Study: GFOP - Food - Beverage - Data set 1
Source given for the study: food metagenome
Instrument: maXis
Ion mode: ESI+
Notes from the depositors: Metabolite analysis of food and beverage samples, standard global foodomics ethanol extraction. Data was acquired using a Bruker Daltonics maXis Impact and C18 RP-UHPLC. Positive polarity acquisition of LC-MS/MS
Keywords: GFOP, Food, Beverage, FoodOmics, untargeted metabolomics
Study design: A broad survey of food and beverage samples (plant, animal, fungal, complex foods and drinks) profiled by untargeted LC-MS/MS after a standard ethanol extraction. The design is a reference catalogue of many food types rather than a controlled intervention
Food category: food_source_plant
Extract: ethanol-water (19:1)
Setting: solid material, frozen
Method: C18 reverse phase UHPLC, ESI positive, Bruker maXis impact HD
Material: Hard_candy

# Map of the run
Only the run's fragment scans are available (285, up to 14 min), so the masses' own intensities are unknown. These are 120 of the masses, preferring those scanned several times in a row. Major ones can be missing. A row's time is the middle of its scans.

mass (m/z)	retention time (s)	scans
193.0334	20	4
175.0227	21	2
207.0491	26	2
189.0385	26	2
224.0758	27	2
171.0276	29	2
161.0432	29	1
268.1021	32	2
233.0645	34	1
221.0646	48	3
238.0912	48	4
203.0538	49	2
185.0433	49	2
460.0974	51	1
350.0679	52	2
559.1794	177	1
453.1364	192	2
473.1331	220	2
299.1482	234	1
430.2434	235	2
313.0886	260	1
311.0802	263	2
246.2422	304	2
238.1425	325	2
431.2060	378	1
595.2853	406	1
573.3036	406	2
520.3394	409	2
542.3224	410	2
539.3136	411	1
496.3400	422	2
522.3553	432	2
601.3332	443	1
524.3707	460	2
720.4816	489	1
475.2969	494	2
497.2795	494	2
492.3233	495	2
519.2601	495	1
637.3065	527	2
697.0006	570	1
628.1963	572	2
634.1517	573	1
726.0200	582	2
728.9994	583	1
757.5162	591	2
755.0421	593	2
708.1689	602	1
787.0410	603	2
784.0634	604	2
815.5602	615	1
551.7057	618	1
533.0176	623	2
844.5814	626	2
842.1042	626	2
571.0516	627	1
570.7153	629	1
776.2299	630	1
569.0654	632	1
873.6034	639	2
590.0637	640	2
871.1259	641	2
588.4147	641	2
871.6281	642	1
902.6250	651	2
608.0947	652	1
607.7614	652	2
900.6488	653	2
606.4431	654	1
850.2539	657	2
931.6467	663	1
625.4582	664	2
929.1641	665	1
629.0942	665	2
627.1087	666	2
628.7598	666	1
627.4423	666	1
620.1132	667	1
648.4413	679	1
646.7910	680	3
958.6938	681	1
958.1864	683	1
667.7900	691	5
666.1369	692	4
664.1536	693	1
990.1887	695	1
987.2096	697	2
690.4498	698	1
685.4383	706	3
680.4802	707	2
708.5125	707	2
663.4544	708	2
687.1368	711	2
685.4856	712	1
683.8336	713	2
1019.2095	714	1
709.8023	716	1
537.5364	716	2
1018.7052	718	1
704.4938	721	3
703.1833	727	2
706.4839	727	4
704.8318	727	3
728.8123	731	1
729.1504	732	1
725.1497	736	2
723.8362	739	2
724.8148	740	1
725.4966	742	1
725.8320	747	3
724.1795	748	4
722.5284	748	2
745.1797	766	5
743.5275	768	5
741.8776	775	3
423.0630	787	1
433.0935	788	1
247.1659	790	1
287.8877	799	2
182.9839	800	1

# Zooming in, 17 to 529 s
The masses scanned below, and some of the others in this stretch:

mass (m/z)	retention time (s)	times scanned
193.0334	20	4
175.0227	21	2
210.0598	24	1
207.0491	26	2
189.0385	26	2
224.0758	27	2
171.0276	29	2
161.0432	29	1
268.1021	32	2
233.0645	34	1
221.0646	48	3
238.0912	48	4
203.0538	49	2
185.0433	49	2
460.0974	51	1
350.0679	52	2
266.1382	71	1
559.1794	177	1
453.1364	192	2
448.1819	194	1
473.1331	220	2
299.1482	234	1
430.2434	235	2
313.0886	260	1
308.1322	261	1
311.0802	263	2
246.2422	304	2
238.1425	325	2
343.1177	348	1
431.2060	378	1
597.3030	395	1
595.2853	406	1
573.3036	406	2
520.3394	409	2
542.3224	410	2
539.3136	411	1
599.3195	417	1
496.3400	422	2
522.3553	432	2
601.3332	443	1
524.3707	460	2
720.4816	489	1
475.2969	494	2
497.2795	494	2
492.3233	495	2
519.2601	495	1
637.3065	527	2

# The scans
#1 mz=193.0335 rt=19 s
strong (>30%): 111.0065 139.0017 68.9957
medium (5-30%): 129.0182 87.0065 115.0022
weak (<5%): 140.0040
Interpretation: Citric acid, C6H8O7, [M+H]+, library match (level 2). SMILES O=C(O)CC(O)(CC(=O)O)C(=O)O No standard was run, so an isomer is possible.
Peak assignments:
68.9957 C3HO2+
87.0065 C3H3O3+
111.0065 C5H3O3+
115.0022 C4H3O4+ loss of C2H6O3

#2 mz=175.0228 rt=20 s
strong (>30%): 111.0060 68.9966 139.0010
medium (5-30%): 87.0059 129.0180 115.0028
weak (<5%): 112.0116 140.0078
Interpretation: Appears at about the same time as scan 1, and together they fit one molecule, C6H8O7, as [M+H]+ there and [M+H-H2O]+ here. The ion is then C6H7O6+.
Peak assignments:
68.9966 C3HO2+
87.0059 C3H3O3+ loss of C3H4O3
111.0060 C5H3O3+ loss of CH2O2 + H2O

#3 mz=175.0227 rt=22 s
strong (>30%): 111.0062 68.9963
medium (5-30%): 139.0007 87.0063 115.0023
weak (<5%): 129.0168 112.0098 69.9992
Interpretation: Elutes with scan 1, and together they fit one molecule, C6H8O7, as [M+H]+ there and [M+H-H2O]+ here. That would make the ion C6H7O6+.
Peak assignments:
68.9963 C3HO2+
87.0063 C3H3O3+ loss of C3H4O3
111.0062 C5H3O3+ loss of CH2O2 + H2O
115.0023 C4H3O4+ loss of C2H4O2
129.0168 C5H5O4+ loss of CH2O2

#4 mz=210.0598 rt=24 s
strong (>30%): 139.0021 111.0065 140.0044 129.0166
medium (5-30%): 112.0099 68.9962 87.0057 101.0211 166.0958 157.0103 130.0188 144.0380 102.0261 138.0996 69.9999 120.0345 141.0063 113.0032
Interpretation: Appears at about the same time as scan 1, and the two masses fit one molecule, C6H8O7, as [M+H]+ there and [M+NH4]+ here. [M+NH4]+ of C6H8O7, probably Citric acid, O=C(O)CC(O)(CC(=O)O)C(=O)O. A better scan would help confirm this. (p = 0.72).
Ranked candidates for C6H8O7 [M+NH4]+:
Citric acid, O=C(O)CC(O)(CC(=O)O)C(=O)O (0.72)
none of these (0.28)
Peak assignments:
68.9962 C3HO2+
111.0065 C5H3O3+
129.0166 C5H5O4+

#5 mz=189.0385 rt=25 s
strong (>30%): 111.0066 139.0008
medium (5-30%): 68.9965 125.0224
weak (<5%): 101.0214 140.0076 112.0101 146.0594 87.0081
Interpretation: Likely formula C7H8O6 ([M+H]+, ion C7H9O6+). (p = 0.81).
Ranked candidates for C7H8O6 [M+H]+:
2-(methoxycarbonylmethyl)but-2-enedioic acid, COC(=O)CC(=CC(=O)O)C(=O)O (0.10)
3-(methoxycarbonyl)pent-2-enedioic acid, COC(=O)C(=CC(=O)O)CC(=O)O (0.06)
none of these (0.84)
Peak assignments:
68.9965 C3HO2+
101.0214 C4H5O3+ loss of C3H4O3
111.0066 C5H3O3+ loss of C2H6O3
125.0224 C6H5O3+ loss of CH2O2 + H2O

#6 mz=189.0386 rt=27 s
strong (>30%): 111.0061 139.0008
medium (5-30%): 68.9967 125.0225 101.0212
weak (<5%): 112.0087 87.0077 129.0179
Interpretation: Likely formula C7H8O6 ([M+H]+, ion C7H9O6+). (p = 0.81). Likely class: Carboxylic acids and derivatives.
Ranked candidates for C7H8O6 [M+H]+:
2-(methoxycarbonylmethyl)but-2-enedioic acid, COC(=O)CC(=CC(=O)O)C(=O)O (0.10)
3-(methoxycarbonyl)pent-2-enedioic acid, COC(=O)C(=CC(=O)O)CC(=O)O (0.06)
none of these (0.84)
Peak assignments:
68.9967 C3HO2+
111.0061 C5H3O3+ loss of C2H6O3
125.0225 C6H5O3+ loss of CH2O2 + H2O

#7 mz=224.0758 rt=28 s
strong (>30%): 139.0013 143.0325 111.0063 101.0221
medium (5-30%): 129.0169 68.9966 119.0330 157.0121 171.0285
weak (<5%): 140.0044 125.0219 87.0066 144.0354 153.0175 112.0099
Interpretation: Likely formula C7H10O7 ([M+NH4]+, ion C7H14NO7+). (p = 1.00). Likely class: Carboxylic acids and derivatives.
Ranked candidates for C7H10O7 [M+NH4]+:
3-Hydroxy-3-(methoxycarbonyl)pentanedioic acid, COC(=O)C(O)(CC(=O)O)CC(=O)O (0.27)
2-hydroxy-2-(2-methoxy-2-oxoethyl)butanedioic acid, COC(=O)CC(O)(CC(=O)O)C(=O)O (0.07)
none of these (0.66)
Peak assignments:
68.9966 C3HO2+
101.0221 C4H5O3+
111.0063 C5H3O3+
119.0330 C4H7O4+
125.0219 C6H5O3+
129.0169 C5H5O4+
143.0325 C6H7O4+
157.0121 C6H5O5+

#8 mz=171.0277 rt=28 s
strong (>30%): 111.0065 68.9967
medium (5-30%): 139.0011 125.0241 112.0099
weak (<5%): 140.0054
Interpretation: Appears at about the same time as scan 5, and together they fit one molecule, C7H8O6, as [M+H]+ there and [M+H-H2O]+ here. That would make the ion C7H7O5+.
Ranked candidates:
methyl 2-(2,5-dioxofuran-3-yl)acetate, COC(=O)CC1=CC(=O)OC1=O as [M+H]+ (0.18)
2-hydroxy-2-(2-methoxy-2-oxoethyl)butanedioic acid, COC(=O)CC(O)(CC(=O)O)C(=O)O as [M+H-2H2O]+ (0.04)
methyl (2E)-2-(4-hydroxy-5-oxofuran-2-ylidene)acetate, COC(=O)C=C1C=C(O)C(=O)O1 as [M+H]+ (0.04)
none of these (0.74)
Peak assignments:
68.9967 C3HO2+
111.0065 C5H3O3+ loss of C2H4O2

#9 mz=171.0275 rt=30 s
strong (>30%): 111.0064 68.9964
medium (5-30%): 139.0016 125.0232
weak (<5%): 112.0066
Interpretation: Appears at about the same time as scan 5, and the two masses fit one molecule, C7H8O6, as [M+H]+ there and [M+H-H2O]+ here. That would make the ion C7H7O5+.
Ranked candidates:
methyl 2-(2,5-dioxofuran-3-yl)acetate, COC(=O)CC1=CC(=O)OC1=O as [M+H]+ (0.17)
2-hydroxy-2-(2-methoxy-2-oxoethyl)butanedioic acid, COC(=O)CC(O)(CC(=O)O)C(=O)O as [M+H-2H2O]+ (0.04)
methyl (2E)-2-(4-hydroxy-5-oxofuran-2-ylidene)acetate, COC(=O)C=C1C=C(O)C(=O)O1 as [M+H]+ (0.03)
none of these (0.76)
Peak assignments:
68.9964 C3HO2+
111.0064 C5H3O3+ loss of C2H4O2

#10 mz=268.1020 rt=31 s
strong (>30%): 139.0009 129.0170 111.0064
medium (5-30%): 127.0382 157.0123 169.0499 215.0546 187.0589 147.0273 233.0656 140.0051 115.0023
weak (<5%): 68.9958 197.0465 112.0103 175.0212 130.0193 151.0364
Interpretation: Likely formula C9H14O8 ([M+NH4]+, ion C9H18NO8+). (p = 0.92).
Peak assignments:
68.9958 C3HO2+
111.0064 C5H3O3+
115.0023 C4H3O4+
127.0382 C6H7O3+
129.0170 C5H5O4+
147.0273 C5H7O5+
157.0123 C6H5O5+
187.0589 C8H11O5+

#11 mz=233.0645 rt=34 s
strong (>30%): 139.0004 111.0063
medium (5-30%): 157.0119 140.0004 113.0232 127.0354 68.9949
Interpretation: Elutes with scan 10, and together they fit one molecule, C9H14O8, as [M+NH4]+ there and [M+H-H2O]+ here. So this ion is probably C9H13O7+.
Ranked candidates for C9H12O7 [M+H]+:
2-hydroxy-2-(2-oxo-2-prop-2-enoxyethyl)butanedioic acid, C=CCOC(=O)CC(O)(CC(=O)O)C(=O)O (0.10)
8-hydroxy-6,10-dioxo-1,5-dioxecane-8-carboxylic acid, O=C1CC(O)(C(=O)O)CC(=O)OCCCO1 (0.05)
none of these (0.85)
Peak assignments:
111.0063 C5H3O3+
157.0119 C6H5O5+ loss of C3H8O2

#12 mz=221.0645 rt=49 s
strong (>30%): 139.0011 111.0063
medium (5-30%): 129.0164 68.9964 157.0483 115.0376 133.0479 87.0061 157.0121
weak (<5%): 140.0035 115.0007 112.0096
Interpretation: Likely formula C8H12O7 ([M+H]+, ion C8H13O7+). (p = 1.00). Likely class: Carboxylic acids and derivatives.
Ranked candidates for C8H12O7 [M+H]+:
2-(2-ethoxy-2-oxoethyl)-2-hydroxybutanedioic acid, CCOC(=O)CC(O)(CC(=O)O)C(=O)O (0.40)
Citronensauredimethylester, COC(=O)CC(O)(CC(=O)OC)C(=O)O (0.04)
3-ethoxycarbonyl-3-hydroxypentanedioic acid, CCOC(=O)C(O)(CC(=O)O)CC(=O)O (0.03)
none of these (0.53)
Peak assignments:
68.9964 C3HO2+
87.0061 C3H3O3+
111.0063 C5H3O3+
115.0376 C5H7O3+
129.0164 C5H5O4+ loss of C3H8O3
133.0479 C5H9O4+ loss of C3H4O3
157.0121 C6H5O5+
157.0483 C7H9O4+ loss of CH2O2 + H2O

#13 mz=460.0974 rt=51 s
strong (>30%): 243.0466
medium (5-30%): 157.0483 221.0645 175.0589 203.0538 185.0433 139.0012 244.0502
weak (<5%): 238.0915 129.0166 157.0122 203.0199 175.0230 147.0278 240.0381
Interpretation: Formula candidates: C13H23N3O13P+ 0.22.

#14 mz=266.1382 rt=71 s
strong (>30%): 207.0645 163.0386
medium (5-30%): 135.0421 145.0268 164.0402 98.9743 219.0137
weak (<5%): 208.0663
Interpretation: Best ion formula, uncertain: C14H20NO4+. A better scan would help confirm this.

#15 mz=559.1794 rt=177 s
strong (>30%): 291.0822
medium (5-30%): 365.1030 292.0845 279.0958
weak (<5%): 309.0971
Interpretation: Best ion formula, uncertain: C26H32NaO12+. (p = 0.82).
Peak assignments:
279.0958 C16H16NaO3+

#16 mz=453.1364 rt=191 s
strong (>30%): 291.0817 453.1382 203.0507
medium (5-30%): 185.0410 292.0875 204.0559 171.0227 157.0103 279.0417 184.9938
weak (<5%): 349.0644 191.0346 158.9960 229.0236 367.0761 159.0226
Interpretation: Losses from the precursor: C6H10O5 to 291.0817.

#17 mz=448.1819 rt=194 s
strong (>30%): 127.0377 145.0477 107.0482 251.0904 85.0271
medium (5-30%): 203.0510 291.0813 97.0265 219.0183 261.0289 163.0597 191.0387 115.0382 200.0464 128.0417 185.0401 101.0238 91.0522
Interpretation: Likely formula C19H26O11 ([M+NH4]+, ion C19H30NO11+). (p = 0.79).
Ranked candidates for C19H26O11 [M+NH4]+:
OCC1OC(O)C(O)C(O)C1OC1OC2COC(c3ccccc3)OC2C(O)C1O (0.10)
OCC1OC(OC2OC3COC(c4ccccc4)OC3C(O)C2O)C(O)C(O)C1O (0.06)
OCC1OC(OC2C(CO)OC(OC3=C=CC=CC=C3)C(O)C2O)C(O)C(O)C1O (0.04)
none of these (0.80)
Peak assignments:
85.0271 C4H5O2+
97.0265 C5H5O2+
107.0482 C7H7O+
115.0382 C5H7O3+
127.0377 C6H7O3+
145.0477 C6H9O4+
251.0904 C13H15O5+

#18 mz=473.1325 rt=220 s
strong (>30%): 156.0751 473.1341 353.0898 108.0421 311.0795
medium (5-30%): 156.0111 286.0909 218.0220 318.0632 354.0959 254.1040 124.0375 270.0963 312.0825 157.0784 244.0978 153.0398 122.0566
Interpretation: By mass alone: 156.0751 C6H10N3O2+.

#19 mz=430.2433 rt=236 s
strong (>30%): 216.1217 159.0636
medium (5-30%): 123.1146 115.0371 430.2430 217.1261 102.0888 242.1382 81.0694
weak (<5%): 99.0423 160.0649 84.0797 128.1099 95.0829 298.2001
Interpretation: [M+H]+ of C21H35NO8, probably COC(=O)CCC(=O)OCCN1C(C)(C)CC(OC(=O)CCC(=O)OC)CC1(C)C. (p = 0.78). Likely class: Carboxylic acids and derivatives.
Ranked candidates for C21H35NO8 [M+H]+:
COC(=O)CCC(=O)OCCN1C(C)(C)CC(OC(=O)CCC(=O)OC)CC1(C)C (0.78)
none of these (0.22)
Peak assignments:
81.0694 C6H9+
99.0423 C5H7O2+
115.0371 C5H7O3+ from *C(=O)CCC(=O)OC
123.1146 C9H15+
159.0636 C7H11O4+ from *CCOC(=O)CCC(=O)OC
216.1217 C10H18NO4+
430.2430 precursor

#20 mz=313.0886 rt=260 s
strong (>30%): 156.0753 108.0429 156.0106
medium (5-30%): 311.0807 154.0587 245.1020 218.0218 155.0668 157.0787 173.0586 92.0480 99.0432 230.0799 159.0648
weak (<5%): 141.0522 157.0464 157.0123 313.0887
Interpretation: By mass alone: 154.0587 C6H8N3O2+, 99.0432 C5H7O2+, 92.0480 C6H6N+.

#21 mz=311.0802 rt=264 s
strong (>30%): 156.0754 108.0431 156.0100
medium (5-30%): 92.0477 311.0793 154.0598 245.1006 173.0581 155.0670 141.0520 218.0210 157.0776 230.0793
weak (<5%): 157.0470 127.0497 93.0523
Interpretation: [M+H]+ of C12H14N4O4S, probably Sulfadimethoxine, COc1cc(NS(=O)(=O)c2ccc(N)cc2)nc(OC)n1. (p = 0.79).
Ranked candidates for C12H14N4O4S [M+H]+:
Sulfadimethoxine, COc1cc(NS(=O)(=O)c2ccc(N)cc2)nc(OC)n1 (0.79)
sulphamoprine, COc1cc(OC)nc(NS(=O)(=O)c2ccc(N)cc2)n1 (0.09)
Sulfadoxine, COc1ncnc(NS(=O)(=O)c2ccc(N)cc2)c1OC (0.05)
none of these (0.07)
Peak assignments:
92.0477 C6H6N+ from *c1ccc(N)cc1
108.0431 C6H6NO+
154.0598 C6H8N3O2+ from *Nc1cc(OC)nc(OC)n1
156.0100 C6H6NO2S+ from *S(=O)(=O)c1ccc(N)cc1
156.0754 C6H10N3O2+ from *Nc1cc(OC)nc(OC)n1
218.0210 C6H8N3O4S+ from *S(=O)(=O)Nc1cc(OC)nc(OC)n1
245.1006 C12H13N4O2+ loss of H2O2S
311.0793 precursor

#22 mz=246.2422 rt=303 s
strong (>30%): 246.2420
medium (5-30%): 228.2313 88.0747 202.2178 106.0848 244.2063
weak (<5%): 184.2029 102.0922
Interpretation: Ion formula C14H32NO2+; adduct and structure open. A better scan would help confirm this.

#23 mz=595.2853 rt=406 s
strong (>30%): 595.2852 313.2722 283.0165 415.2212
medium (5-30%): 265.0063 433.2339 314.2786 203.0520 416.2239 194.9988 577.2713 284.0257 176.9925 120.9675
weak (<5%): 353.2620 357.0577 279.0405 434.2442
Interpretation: Formula candidates: C29H43N2O11+ 0.63. If right, neutral C29H42N2O11, [M+H]+. Under C29H43N2O11+: peaks explained: 577.2713 C29H41N2O10+, 415.2212 C28H31O3+, 313.2722 C19H37O3+, 283.0165 C10H7N2O8+, 203.0520 C8H11O6+. Losses from the precursor: H2O to 577.2713.

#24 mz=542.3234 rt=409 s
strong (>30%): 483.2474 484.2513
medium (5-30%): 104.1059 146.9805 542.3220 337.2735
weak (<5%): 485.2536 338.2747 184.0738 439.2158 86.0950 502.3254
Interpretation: Ion formula C26H50NNaO7P+; adduct and structure open.

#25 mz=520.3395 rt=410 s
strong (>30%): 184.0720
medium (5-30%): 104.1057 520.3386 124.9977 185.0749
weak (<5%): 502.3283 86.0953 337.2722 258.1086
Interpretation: Fragments are those of a lysophosphatidylcholine. Mass fits LPC 18:2, C26H50NO7P, as [M+H]+. Double-bond position and branching are not determined.
Peak assignments:
104.1057 C5H14NO+
124.9977 C2H6O4P+
184.0720 C5H15NO4P+
520.3386 precursor

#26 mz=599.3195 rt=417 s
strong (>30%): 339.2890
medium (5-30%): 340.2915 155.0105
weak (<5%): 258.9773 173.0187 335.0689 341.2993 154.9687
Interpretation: Best ion formula, uncertain: C27H52O12P+. A better scan would help confirm this.

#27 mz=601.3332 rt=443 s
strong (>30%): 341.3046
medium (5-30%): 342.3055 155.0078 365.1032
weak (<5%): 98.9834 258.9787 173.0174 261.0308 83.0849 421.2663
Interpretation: Best ion formula, uncertain: C27H54O12P+. This ion alone may not settle the call.

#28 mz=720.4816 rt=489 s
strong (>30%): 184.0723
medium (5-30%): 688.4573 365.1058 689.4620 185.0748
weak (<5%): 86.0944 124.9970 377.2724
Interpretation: Best ion formula, uncertain: C37H71NO10P+. (p = 0.75).
Peak assignments:
184.0723 C5H15NO4P+

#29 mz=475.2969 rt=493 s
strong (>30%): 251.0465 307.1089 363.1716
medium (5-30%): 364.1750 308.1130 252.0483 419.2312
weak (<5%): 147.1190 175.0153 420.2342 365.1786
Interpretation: Likely formula C28H43O4P ([M+H]+, ion C28H44O4P+).

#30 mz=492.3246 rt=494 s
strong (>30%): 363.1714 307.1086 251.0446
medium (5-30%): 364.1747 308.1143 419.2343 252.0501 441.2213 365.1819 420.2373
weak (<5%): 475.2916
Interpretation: Elutes with scan 29, and together they fit one molecule, C28H43O4P, as [M+H]+ there and [M+NH4]+ here. That would make the ion C28H47NO4P+.

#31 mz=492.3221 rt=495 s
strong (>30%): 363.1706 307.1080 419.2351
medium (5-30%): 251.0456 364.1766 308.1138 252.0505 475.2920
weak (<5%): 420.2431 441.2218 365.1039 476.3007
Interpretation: Comes out with scan 29, and together they fit one molecule, C28H43O4P, as [M+H]+ there and [M+NH4]+ here. Tentatively bis(2,4-ditert-butylphenyl) hydrogen phosphate, CC(C)(C)c1ccc(OP(=O)(O)Oc2ccc(C(C)(C)C)cc2C(C)(C)C)c(C(C)(C)C)c1 (C28H43O4P, [M+NH4]+). (p = 0.63). Likely class: Organic phosphoric acids and derivatives.
Ranked candidates for C28H43O4P [M+NH4]+:
bis(2,4-ditert-butylphenyl) hydrogen phosphate, CC(C)(C)c1ccc(OP(=O)(O)Oc2ccc(C(C)(C)C)cc2C(C)(C)C)c(C(C)(C)C)c1 (0.63)
bis(2,6-ditert-butylphenyl) hydrogen phosphate, CC(C)(C)c1cccc(C(C)(C)C)c1OP(=O)(O)Oc1c(C(C)(C)C)cccc1C(C)(C)C (0.04)
bis(3,5-ditert-butylphenyl) hydrogen phosphate, CC(C)(C)c1cc(OP(=O)(O)Oc2cc(C(C)(C)C)cc(C(C)(C)C)c2)cc(C(C)(C)C)c1 (0.03)
none of these (0.30)
Peak assignments:
307.1080 C16H20O4P+
363.1706 C20H28O4P+
475.2920 C28H44O4P+ loss of NH3

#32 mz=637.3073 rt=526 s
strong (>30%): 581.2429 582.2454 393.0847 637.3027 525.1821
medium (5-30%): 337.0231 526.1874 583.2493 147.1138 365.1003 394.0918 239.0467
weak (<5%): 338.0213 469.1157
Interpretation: Best ion formula, uncertain: C33H51O8P2+.

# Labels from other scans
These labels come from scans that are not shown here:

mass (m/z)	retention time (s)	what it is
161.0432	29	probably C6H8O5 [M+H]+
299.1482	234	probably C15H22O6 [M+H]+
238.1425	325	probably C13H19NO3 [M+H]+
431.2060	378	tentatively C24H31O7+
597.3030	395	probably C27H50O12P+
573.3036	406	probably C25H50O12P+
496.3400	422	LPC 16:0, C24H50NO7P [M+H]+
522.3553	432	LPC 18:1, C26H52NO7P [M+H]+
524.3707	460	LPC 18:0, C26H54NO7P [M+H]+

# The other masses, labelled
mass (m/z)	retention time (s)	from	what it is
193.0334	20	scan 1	putatively Citric acid, C6H8O7 [M+H]+
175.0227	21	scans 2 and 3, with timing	probably [M+H-H2O]+ of the molecule that gives 193.0334 (putatively Citric acid)
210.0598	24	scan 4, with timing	probably [M+NH4]+ of the molecule that gives 193.0334 (putatively Citric acid)
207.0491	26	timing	probably [M+H]+ of the molecule that gives 224.0758 (C7H10O7)
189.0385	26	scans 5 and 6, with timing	probably [M+H-H2O]+ of the molecule that gives 224.0758 (C7H10O7)
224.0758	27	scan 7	probably C7H10O7 [M+NH4]+
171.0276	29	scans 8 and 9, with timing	probably [M+H-2H2O]+ of the molecule that gives 224.0758 (C7H10O7)
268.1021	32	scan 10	probably C9H14O8 [M+NH4]+
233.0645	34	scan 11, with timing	probably [M+H-H2O]+ of the molecule that gives 268.1021 (C9H14O8)
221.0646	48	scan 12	probably C8H12O7 [M+H]+
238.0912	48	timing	probably [M+NH4]+ of the molecule that gives 221.0646 (C8H12O7)
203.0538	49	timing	probably [M+H-H2O]+ of the molecule that gives 221.0646 (C8H12O7)
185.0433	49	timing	probably [M+H-2H2O]+ of the molecule that gives 221.0646 (C8H12O7)
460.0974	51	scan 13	not assigned
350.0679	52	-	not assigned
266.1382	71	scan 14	tentatively C14H20NO4+
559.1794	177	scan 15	tentatively C26H32NaO12+
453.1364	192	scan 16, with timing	probably [M+Na]+ of the molecule that gives 448.1819 (C19H26O11)
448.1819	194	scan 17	probably C19H26O11 [M+NH4]+
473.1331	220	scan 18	not assigned
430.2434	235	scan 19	likely COC(=O)CCC(=O)OCCN1C(C)(C)CC(OC(=O)CCC(=O)OC)CC1(C)C, C21H35NO8 [M+H]+, usually a lab contaminant
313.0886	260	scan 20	not assigned
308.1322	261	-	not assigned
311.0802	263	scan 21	likely Sulfadimethoxine, C12H14N4O4S [M+H]+, often an added standard
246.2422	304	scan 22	probably C14H32NO2+
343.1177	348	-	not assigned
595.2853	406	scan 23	not assigned
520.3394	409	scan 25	LPC 18:2, C26H50NO7P [M+H]+
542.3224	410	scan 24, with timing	probably [M+Na]+ of the molecule that gives 520.3394 (LPC 18:2)
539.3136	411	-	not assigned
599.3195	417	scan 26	tentatively C27H52O12P+
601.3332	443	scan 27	tentatively C27H54O12P+
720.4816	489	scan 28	tentatively C37H71NO10P+
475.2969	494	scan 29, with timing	probably [M+H]+ of the molecule that gives 492.3233 (C28H43O4P), usually a lab contaminant
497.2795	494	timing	probably [M+Na]+ of the molecule that gives 492.3233 (C28H43O4P), usually a lab contaminant
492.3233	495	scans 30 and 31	tentatively bis(2,4-ditert-butylphenyl) hydrogen phosphate, C28H43O4P [M+NH4]+, usually a lab contaminant
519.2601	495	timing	probably [M+2Na-H]+ of the molecule that gives 492.3233 (C28H43O4P), usually a lab contaminant
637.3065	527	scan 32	tentatively C33H51O8P2+

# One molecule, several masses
- At 20 s, 3 masses probably come from one molecule, putatively Citric acid (C6H8O7): 193.0334 [M+H]+, 210.0598 [M+NH4]+ and 175.0227 [M+H-H2O]+.
- At 27 s, 4 masses probably come from one molecule, C7H10O7: 224.0758 [M+NH4]+, 207.0491 [M+H]+, 189.0385 [M+H-H2O]+ and 171.0276 [M+H-2H2O]+.
- At 32 s, 2 masses probably come from one molecule, C9H14O8: 268.1021 [M+NH4]+ and 233.0645 [M+H-H2O]+.
- At 48 s, 4 masses probably come from one molecule, C8H12O7: 221.0646 [M+H]+, 238.0912 [M+NH4]+, 203.0538 [M+H-H2O]+ and 185.0433 [M+H-2H2O]+.
- At 194 s, 2 masses probably come from one molecule, C19H26O11: 448.1819 [M+NH4]+ and 453.1364 [M+Na]+.
- At 409 s, 2 masses probably come from one molecule, LPC 18:2 (C26H50NO7P): 520.3394 [M+H]+ and 542.3224 [M+Na]+.
- At 495 s, 4 masses probably come from one molecule, tentatively bis(2,4-ditert-butylphenyl) hydrogen phosphate (C28H43O4P), usually a lab contaminant: 492.3233 [M+NH4]+, 475.2969 [M+H]+, 497.2795 [M+Na]+ and 519.2601 [M+2Na-H]+.